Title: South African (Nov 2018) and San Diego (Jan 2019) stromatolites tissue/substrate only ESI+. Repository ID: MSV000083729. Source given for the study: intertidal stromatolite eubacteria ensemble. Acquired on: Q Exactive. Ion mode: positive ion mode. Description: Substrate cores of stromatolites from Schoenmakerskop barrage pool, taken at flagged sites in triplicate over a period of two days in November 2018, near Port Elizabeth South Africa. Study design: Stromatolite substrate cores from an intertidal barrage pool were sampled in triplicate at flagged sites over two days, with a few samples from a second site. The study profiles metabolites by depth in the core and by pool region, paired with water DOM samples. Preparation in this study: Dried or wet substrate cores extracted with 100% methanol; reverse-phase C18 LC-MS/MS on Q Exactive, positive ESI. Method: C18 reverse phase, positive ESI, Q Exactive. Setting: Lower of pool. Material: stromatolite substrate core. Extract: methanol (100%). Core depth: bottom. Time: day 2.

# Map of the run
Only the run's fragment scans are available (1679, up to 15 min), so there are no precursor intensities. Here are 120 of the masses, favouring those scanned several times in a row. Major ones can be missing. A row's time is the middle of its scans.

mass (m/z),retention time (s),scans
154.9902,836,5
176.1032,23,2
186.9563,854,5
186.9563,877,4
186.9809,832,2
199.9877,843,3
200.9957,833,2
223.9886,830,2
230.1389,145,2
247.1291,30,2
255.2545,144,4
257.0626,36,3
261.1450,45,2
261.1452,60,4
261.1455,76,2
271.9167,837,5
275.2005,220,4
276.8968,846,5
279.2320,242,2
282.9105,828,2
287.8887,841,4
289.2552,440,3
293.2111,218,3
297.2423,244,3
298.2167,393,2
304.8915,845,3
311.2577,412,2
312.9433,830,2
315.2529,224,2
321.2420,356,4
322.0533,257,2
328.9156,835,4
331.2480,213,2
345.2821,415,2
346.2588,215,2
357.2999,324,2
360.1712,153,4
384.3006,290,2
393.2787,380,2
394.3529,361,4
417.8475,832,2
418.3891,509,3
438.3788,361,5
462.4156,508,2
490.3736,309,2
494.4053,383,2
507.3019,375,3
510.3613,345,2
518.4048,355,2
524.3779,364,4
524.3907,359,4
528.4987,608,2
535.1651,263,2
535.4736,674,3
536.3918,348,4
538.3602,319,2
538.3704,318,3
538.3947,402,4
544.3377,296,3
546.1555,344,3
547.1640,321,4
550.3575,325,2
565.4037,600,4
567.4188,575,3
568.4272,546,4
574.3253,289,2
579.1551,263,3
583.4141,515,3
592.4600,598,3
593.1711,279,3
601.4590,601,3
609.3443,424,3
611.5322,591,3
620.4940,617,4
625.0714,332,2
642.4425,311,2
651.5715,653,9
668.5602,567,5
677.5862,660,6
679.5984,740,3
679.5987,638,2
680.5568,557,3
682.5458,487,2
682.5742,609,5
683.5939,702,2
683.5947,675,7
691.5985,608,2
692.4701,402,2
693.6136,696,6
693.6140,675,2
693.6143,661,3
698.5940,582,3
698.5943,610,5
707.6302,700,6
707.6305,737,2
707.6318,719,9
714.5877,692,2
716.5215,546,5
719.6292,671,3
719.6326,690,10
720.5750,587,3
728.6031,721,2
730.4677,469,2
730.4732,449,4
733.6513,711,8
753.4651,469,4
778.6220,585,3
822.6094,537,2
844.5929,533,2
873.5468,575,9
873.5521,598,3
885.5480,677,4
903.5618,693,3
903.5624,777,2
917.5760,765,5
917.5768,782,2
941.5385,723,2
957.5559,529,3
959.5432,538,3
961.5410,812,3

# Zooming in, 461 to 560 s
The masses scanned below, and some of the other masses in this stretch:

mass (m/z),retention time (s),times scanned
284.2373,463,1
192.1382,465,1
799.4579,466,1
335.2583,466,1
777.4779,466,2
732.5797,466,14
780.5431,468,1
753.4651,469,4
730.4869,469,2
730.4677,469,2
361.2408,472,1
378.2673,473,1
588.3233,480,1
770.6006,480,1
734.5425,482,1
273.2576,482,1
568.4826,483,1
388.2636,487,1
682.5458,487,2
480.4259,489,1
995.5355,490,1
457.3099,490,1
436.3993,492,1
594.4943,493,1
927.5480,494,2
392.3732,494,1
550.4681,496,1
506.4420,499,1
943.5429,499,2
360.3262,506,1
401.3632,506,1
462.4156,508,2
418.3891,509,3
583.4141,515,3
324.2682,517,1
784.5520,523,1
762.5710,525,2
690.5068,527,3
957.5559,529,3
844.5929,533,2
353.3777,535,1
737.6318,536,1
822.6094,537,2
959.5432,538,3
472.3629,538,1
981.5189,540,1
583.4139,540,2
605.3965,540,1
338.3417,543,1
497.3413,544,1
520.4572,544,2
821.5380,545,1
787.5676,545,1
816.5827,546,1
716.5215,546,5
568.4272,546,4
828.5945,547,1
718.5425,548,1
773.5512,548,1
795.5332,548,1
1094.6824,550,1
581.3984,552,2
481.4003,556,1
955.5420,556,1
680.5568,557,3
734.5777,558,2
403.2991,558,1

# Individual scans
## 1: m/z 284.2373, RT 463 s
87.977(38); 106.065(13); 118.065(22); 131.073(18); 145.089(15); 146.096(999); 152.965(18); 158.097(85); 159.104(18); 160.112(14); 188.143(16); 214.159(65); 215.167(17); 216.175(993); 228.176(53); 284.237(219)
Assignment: Fragment formulas: 216.175 C15H22N+, 146.096 C10H12N+. Composition C20H30N+; not identified further. Estimated probability 0.98.

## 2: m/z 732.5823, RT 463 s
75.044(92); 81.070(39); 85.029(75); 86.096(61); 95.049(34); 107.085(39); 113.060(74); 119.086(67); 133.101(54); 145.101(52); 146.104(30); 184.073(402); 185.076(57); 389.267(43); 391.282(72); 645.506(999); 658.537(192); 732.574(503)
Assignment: Low-mass fragments fit 119.086 C9H11+, 113.060 C6H9O2+, 86.096 C5H12N+, 85.029 C4H5O2+, 75.044 C3H7O2+. Formula: undetermined. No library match.

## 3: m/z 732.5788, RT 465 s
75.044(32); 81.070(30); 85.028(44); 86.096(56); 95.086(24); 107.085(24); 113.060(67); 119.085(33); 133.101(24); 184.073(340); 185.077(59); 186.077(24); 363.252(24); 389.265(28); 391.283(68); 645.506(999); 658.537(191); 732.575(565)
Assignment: Low-mass fragments fit 113.060 C6H9O2+, 86.096 C5H12N+. Formula: undetermined. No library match.

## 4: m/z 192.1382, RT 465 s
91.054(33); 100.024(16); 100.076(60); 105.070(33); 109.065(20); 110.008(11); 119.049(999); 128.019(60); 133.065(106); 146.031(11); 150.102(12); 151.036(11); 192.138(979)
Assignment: Assigned product ions: 133.065 C9H9O+, 119.049 C8H7O+, 100.076 C5H10NO+. Composition C12H18NO+; not identified further. Estimated probability 1.00. Likely class: Benzene and substituted derivatives.

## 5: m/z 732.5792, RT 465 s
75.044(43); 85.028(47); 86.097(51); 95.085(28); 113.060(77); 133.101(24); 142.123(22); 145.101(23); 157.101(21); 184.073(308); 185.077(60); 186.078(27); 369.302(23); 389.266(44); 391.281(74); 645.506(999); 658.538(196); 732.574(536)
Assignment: Low-mass fragments fit 113.060 C6H9O2+, 86.097 C5H12N+. Formula: undetermined. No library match.

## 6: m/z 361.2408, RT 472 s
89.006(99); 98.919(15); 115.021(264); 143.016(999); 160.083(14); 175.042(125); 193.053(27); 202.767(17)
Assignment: Fragments: 175.042 C7H11O3S+, 143.016 C6H7O2S+, 115.021 C5H7OS+, 89.006 C3H5OS+. [M+H]+ of C19H36O4S; a weak lead is methyl 3-(3-dodecoxy-3-oxopropyl)sulfanylpropanoate, CCCCCCCCCCCCOC(=O)CCSCCC(=O)OC or something close to it. Estimated probability 0.51.

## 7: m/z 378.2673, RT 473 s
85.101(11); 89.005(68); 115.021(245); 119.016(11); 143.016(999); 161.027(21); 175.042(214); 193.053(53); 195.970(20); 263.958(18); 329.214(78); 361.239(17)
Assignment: Appears at about the same time as scan 6, and the two masses fit one molecule, C19H36O4S, as [M+H]+ there and [M+NH4]+ here. So this ion is probably C19H40NO4S+.

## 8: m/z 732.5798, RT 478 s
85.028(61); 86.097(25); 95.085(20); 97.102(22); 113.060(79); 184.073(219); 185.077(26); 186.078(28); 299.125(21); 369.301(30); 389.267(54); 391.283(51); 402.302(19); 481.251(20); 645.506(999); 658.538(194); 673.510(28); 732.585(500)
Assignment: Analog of DGTS 34:6; mass difference +4.0313, +H4. That gives C44H77NO7 ([M+H]+). Treat the relationship as a lead only.

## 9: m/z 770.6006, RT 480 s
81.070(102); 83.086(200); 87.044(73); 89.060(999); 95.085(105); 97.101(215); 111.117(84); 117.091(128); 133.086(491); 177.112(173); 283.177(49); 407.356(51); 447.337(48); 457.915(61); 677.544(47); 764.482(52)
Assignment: Fragments: 177.112 C8H17O4+, 133.086 C6H13O3+, 117.091 C6H13O2+, 97.101 C7H13+, 89.060 C4H9O2+, 83.086 C6H11+. C40H84NO12+; most likely C40H80O12 as [M+NH4]+. No structure assigned. Estimated probability 0.97. Likely class: Organooxygen compounds.
Candidates for C40H80O12 [M+NH4]+, with the chance of each:
- CCCCCCCCC=CCCCCCCCCOCCOCCOCCOCCOCCOCCOCCOCCOCCOCCOCCO (in silico), p=0.20
- none of these, p=0.80

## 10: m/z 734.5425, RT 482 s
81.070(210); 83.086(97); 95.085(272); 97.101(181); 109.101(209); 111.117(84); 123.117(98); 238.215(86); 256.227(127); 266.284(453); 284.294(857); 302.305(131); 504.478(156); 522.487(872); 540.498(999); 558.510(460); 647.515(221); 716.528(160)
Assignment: C39H76NO11+; most likely C39H75NO11 as [M+H]+. No structure assigned. Estimated probability 0.96.

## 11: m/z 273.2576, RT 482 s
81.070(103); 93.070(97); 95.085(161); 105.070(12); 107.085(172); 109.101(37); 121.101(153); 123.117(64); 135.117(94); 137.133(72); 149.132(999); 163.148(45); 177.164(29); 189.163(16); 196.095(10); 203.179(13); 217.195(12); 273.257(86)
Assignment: Fragments: 149.132 C11H17+, 107.085 C8H11+, 95.085 C7H11+. Composition C20H33+; not identified further. Estimated probability 1.00.

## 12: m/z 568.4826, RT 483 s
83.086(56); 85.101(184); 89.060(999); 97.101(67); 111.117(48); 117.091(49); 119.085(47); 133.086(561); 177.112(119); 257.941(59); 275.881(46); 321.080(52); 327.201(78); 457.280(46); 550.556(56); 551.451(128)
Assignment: Low-mass fragments fit 133.086 C6H13O3+, 97.101 C7H13+, 89.060 C4H9O2+, 85.101 C6H13+, 83.086 C6H11+. Commonly read as 133.086 (polyethylene glycol unit), 89.060 (polyethylene glycol unit), though other structures fit. Formula: undetermined. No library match.

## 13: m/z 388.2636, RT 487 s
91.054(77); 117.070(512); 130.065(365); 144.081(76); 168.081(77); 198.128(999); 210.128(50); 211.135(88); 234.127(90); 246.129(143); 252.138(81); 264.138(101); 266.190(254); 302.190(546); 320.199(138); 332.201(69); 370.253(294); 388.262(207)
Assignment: Peaks explained: 302.190 C22H24N+, 198.128 C14H16N+, 117.070 C9H9+. C27H34NO+; most likely C27H33NO as [M+H]+. No structure assigned. Estimated probability 0.74. Likely class: Indoles and derivatives.

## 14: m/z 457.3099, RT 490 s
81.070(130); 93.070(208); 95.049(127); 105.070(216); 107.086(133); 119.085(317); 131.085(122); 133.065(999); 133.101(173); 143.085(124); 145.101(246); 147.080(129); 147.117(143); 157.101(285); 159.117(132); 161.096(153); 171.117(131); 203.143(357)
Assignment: Fragment formulas: 203.143 C14H19O+, 133.065 C9H9O+, 119.085 C9H11+. C32H41O2+; most likely C32H40O2 as [M+H]+. No structure assigned. Estimated probability 0.94. Likely class: Prenol lipids.
Candidates for C32H40O2 [M+H]+, with the chance of each:
- CC(C=CC=C(C)C=CC=O)=CC=CC=C(C)C=CC=C(C)C=CC1=C(C)C(=O)CCC1(C)C (in silico), p=0.21
- none of these, p=0.79

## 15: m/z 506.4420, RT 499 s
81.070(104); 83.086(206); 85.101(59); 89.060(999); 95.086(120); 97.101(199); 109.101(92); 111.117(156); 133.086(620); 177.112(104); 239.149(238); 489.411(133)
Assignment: C28H60NO6+; most likely C28H56O6 as [M+NH4]+. No structure assigned. Estimated probability 0.98. Likely class: Organooxygen compounds.
Candidates for C28H56O6 [M+NH4]+, with the chance of each:
- CCCCCCCCC=CCCCCCCCCOCCOCCOCCOCCOCCO, p=0.49
- none of these, p=0.51

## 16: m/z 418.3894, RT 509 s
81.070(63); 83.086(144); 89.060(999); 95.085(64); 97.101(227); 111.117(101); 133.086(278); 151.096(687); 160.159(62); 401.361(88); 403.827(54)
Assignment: C24H52NO4+; most likely C24H48O4 as [M+NH4]+. No structure assigned. Estimated probability 0.98. Likely class: Organooxygen compounds.
Candidates for C24H48O4 [M+NH4]+, with the chance of each:
- 2-[2-[2-[(Z)-octadec-9-enoxy]ethoxy]ethoxy]ethanol, CCCCCCCCC=CCCCCCCCCOCCOCCOCCO, p=0.44
- none of these, p=0.56

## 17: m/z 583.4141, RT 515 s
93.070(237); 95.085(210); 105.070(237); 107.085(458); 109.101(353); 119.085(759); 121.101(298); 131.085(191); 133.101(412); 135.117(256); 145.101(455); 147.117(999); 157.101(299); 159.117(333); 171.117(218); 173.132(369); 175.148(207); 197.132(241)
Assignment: Assigned product ions: 147.117 C11H15+, 119.085 C9H11+. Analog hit: Astaxanthin | CC(C=CC=C(C)C=CC1C(C)C(=O)C(=O)CC1(C)C)=CC=CC=C(C)C=CC=C(C)C=CC1C(C)C(=O)C(=O)CC1(C)C | [M+H]+ | delta -13.9793 | +H2 -O. Ion C40H55O3+, neutral C40H54O3. Most simply a carbonyl reduced to CH2, position undetermined. The link is tentative.

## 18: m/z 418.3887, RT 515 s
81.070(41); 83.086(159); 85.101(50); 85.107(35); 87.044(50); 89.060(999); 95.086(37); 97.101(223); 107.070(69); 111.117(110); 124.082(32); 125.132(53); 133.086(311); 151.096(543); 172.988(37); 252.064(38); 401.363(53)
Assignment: C24H52NO4+; most likely C24H48O4 as [M+NH4]+. No structure assigned. Estimated probability 0.98. Likely class: Organooxygen compounds.
Candidates for C24H48O4 [M+NH4]+, with the chance of each:
- 2-[2-[2-[(Z)-octadec-9-enoxy]ethoxy]ethoxy]ethanol, CCCCCCCCC=CCCCCCCCCOCCOCCOCCO, p=0.44
- none of these, p=0.56

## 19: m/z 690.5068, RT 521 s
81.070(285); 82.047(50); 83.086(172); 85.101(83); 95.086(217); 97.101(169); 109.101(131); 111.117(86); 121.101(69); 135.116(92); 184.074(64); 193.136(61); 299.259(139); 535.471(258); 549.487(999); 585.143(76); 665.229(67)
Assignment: Composition C37H73NO8P+; not identified further. Estimated probability 0.95. Likely class: Glycerophospholipids.

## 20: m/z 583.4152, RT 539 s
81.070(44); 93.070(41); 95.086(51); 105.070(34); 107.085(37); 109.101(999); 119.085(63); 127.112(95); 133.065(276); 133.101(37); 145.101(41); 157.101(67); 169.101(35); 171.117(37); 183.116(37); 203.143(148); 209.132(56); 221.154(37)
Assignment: Composition C40H55O3+; not identified further. Estimated probability 1.00. Likely class: Prenol lipids.

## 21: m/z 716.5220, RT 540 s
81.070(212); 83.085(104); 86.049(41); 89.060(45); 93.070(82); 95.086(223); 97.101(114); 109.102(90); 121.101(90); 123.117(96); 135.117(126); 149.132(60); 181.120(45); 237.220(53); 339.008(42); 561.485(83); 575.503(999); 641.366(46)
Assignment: PE 34:2, C39H74NO8P, [M+H]+; phosphatidylethanolamine by its class-specific fragments.

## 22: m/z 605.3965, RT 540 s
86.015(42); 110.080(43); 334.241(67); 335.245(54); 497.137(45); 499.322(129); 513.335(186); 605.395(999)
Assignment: C40H54NaO3+; most likely C40H54O3 as [M+Na]+. No structure assigned. Estimated probability 0.89. Likely class: Prenol lipids. This ion alone may not settle the call.

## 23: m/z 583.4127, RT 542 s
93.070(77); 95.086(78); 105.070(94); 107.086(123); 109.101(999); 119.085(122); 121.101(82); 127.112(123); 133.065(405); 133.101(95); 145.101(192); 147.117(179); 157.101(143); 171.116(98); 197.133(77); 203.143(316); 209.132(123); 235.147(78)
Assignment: Appears at about the same time as scan 22, and together they fit one molecule, C40H54O3, as [M+Na]+ there and [M+H]+ here. So this ion is probably C40H55O3+.
Candidates for C40H54O3 [M+H]+, with the chance of each:
- CC(C#CC1=C(C)CC(O)CC1(C)C)=CC=CC(C)=CC=CC=C(C)C=CC=C(C)C=CC(=O)C1(C)CC(O)CC1(C)C (in silico), p=0.10
- CC(C=CC=C(C)C=CC1=C(C)C(=O)CCC1(C)C)=CC=CC=C(C)C=CC=C(C)C=CC1C(C)C(=O)C(O)CC1(C)C, p=0.06
- none of these, p=0.84

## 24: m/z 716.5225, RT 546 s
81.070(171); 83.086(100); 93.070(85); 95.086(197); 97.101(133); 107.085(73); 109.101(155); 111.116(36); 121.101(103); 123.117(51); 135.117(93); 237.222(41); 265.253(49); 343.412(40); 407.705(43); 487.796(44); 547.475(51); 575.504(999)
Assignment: Fragments: 575.504 C37H67O4+, 109.101 C8H13+, 95.086 C7H11+, 81.070 C6H9+. Level 3: PE 34:2 | C39H74NO8P | [M+H]+.

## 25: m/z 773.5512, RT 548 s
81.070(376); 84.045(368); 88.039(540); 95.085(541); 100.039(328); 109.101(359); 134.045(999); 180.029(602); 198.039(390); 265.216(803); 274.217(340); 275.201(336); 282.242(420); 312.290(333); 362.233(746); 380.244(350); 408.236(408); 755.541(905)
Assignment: Losses from the precursor: H2O to 755.541. Low-mass fragments fit 109.101 C8H13+, 95.085 C7H11+, 88.039 C3H6NO2+, 84.045 C4H6NO+, 81.070 C6H9+. Commonly read as 84.045 (glutamate or glutamine fragment), though other structures fit. Formula: undetermined. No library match.

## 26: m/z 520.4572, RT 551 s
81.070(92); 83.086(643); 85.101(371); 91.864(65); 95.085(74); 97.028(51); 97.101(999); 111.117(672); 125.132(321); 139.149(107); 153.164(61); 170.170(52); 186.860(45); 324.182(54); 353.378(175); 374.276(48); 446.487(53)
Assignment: Assigned product ions: 111.117 C8H15+, 97.101 C7H13+, 83.086 C6H11+. C29H62NO6+; most likely C29H58O6 as [M+NH4]+. No structure assigned. Estimated probability 0.93.

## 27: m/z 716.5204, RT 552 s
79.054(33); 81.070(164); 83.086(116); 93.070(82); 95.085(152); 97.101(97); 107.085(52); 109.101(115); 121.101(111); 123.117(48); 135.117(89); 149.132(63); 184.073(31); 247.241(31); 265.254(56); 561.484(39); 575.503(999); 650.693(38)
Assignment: Lipid: PE 34:2 (C39H74NO8P, [M+H]+).

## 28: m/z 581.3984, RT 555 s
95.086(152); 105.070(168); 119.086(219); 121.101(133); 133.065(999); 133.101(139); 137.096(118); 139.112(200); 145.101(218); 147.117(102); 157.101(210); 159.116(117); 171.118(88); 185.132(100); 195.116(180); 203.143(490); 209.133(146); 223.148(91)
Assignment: C40H53O3+; most likely C40H52O3 as [M+H]+. No structure assigned. Estimated probability 0.93. Likely class: Prenol lipids.
Candidates for C40H52O3 [M+H]+, with the chance of each:
- Phoenicoxanthin, CC(C=CC=C(C)C=CC1=C(C)C(=O)CCC1(C)C)=CC=CC=C(C)C=CC=C(C)C=CC1=C(C)C(=O)C(O)CC1(C)C, p=0.15
- none of these, p=0.85

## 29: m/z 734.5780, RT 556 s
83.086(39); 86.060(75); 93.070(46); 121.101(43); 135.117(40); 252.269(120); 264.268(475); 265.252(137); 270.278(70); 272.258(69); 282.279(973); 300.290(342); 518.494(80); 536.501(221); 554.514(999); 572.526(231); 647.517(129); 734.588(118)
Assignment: Peaks explained: 572.526 C34H70NO5+, 554.514 C34H68NO4+, 300.290 C18H38NO2+, 282.279 C18H36NO+, 265.252 C18H33O+, 264.268 C18H34N+. C40H80NO10+; most likely C40H79NO10 as [M+H]+. No structure assigned. Estimated probability 0.99. Likely class: Sphingolipids.

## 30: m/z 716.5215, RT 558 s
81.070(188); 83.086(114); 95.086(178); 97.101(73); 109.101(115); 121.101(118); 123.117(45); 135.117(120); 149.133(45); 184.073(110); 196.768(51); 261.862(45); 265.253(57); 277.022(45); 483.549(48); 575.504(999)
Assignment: Peaks explained: 575.504 C37H67O4+, 95.086 C7H11+, 81.070 C6H9+. Composition C39H75NO8P+; not identified further. Estimated probability 1.00. Likely class: Glycerophospholipids.

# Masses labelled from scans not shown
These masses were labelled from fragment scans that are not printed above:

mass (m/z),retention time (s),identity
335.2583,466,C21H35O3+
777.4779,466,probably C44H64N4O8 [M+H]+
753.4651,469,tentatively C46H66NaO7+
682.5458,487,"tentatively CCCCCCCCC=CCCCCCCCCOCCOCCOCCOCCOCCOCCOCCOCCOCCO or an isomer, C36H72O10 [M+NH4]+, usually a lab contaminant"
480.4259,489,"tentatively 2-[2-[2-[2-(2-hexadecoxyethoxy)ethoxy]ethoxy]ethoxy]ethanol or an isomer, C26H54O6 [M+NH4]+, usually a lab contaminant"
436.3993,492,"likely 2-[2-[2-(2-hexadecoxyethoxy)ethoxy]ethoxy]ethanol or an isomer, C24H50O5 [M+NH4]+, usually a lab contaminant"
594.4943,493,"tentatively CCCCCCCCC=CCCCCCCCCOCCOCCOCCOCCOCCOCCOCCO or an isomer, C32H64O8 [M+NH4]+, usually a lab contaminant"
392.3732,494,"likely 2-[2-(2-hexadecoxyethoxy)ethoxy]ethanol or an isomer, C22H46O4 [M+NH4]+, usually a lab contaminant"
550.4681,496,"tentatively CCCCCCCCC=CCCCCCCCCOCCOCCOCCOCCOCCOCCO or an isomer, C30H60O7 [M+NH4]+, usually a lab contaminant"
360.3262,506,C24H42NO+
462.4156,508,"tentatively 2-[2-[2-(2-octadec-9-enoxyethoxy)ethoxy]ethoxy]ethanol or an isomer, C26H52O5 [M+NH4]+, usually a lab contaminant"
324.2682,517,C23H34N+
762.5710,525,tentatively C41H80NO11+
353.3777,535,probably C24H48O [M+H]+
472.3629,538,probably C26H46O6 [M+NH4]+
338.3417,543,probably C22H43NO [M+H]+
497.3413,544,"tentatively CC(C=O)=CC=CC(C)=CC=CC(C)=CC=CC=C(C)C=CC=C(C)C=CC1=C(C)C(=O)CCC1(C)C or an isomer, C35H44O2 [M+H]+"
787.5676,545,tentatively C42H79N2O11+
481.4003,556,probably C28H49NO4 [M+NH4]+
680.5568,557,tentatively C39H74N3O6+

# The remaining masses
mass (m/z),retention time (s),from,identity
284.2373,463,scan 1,C20H30N+
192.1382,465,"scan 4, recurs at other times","C12H18NO+ (perhaps background, or a peak's tail)"
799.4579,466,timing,probably [M+Na]+ of the molecule that gives 777.4779 (C44H64N4O8)
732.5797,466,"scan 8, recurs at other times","probably C44H77NO7 [M+H]+ (perhaps background, or a peak's tail)"
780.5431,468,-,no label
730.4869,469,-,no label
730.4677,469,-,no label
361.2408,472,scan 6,"tentatively methyl 3-(3-dodecoxy-3-oxopropyl)sulfanylpropanoate or an isomer, C19H36O4S [M+H]+, usually a lab contaminant"
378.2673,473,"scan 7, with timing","probably [M+NH4]+ of the molecule that gives 361.2408 (C19H36O4S), usually a lab contaminant"
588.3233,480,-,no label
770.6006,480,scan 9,probably C40H80O12 [M+NH4]+
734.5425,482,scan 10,probably C39H75NO11 [M+H]+
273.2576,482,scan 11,C20H33+
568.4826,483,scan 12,no label
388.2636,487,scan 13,probably C27H33NO [M+H]+
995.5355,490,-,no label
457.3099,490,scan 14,probably C32H40O2 [M+H]+
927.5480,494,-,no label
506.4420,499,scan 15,"probably C28H56O6 [M+NH4]+, in a PEG-type series, so probably a contaminant"
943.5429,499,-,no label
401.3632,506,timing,"probably [M+H]+ of the molecule that gives 418.3891 (C24H48O4), in a PEG-type series, so probably a contaminant"
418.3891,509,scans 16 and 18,"probably C24H48O4 [M+NH4]+, in a PEG-type series, so probably a contaminant"
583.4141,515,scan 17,probably C40H54O3 [M+H]+
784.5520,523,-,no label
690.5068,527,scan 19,C37H73NO8P+
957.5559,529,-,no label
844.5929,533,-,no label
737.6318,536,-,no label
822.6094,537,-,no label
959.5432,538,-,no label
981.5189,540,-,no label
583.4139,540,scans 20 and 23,probably C40H54O3 [M+H]+
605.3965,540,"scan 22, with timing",probably [M+Na]+ of the molecule that gives 583.4139 (C40H54O3)
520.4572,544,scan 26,probably C29H58O6 [M+NH4]+
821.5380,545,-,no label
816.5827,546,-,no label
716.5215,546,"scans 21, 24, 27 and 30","PE 34:2, C39H74NO8P [M+H]+"
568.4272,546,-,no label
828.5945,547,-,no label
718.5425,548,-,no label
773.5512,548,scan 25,no label
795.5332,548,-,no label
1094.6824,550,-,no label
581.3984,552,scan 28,probably C40H52O3 [M+H]+
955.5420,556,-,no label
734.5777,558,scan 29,probably C40H79NO10 [M+H]+
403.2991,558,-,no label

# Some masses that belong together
- At 466 s, 2 masses probably come from one molecule, C44H64N4O8: 777.4779 [M+H]+ and 799.4579 [M+Na]+.
- At 472 s, 2 masses probably come from one molecule, tentatively methyl 3-(3-dodecoxy-3-oxopropyl)sulfanylpropanoate or an isomer (C19H36O4S), usually a lab contaminant: 361.2408 [M+H]+ and 378.2673 [M+NH4]+.
- At 509 s, 2 masses probably come from one molecule, C24H48O4, in a PEG-type series, so probably a contaminant: 418.3891 [M+NH4]+ and 401.3632 [M+H]+.
- At 540 s, 2 masses probably come from one molecule, C40H54O3: 583.4139 [M+H]+ and 605.3965 [M+Na]+.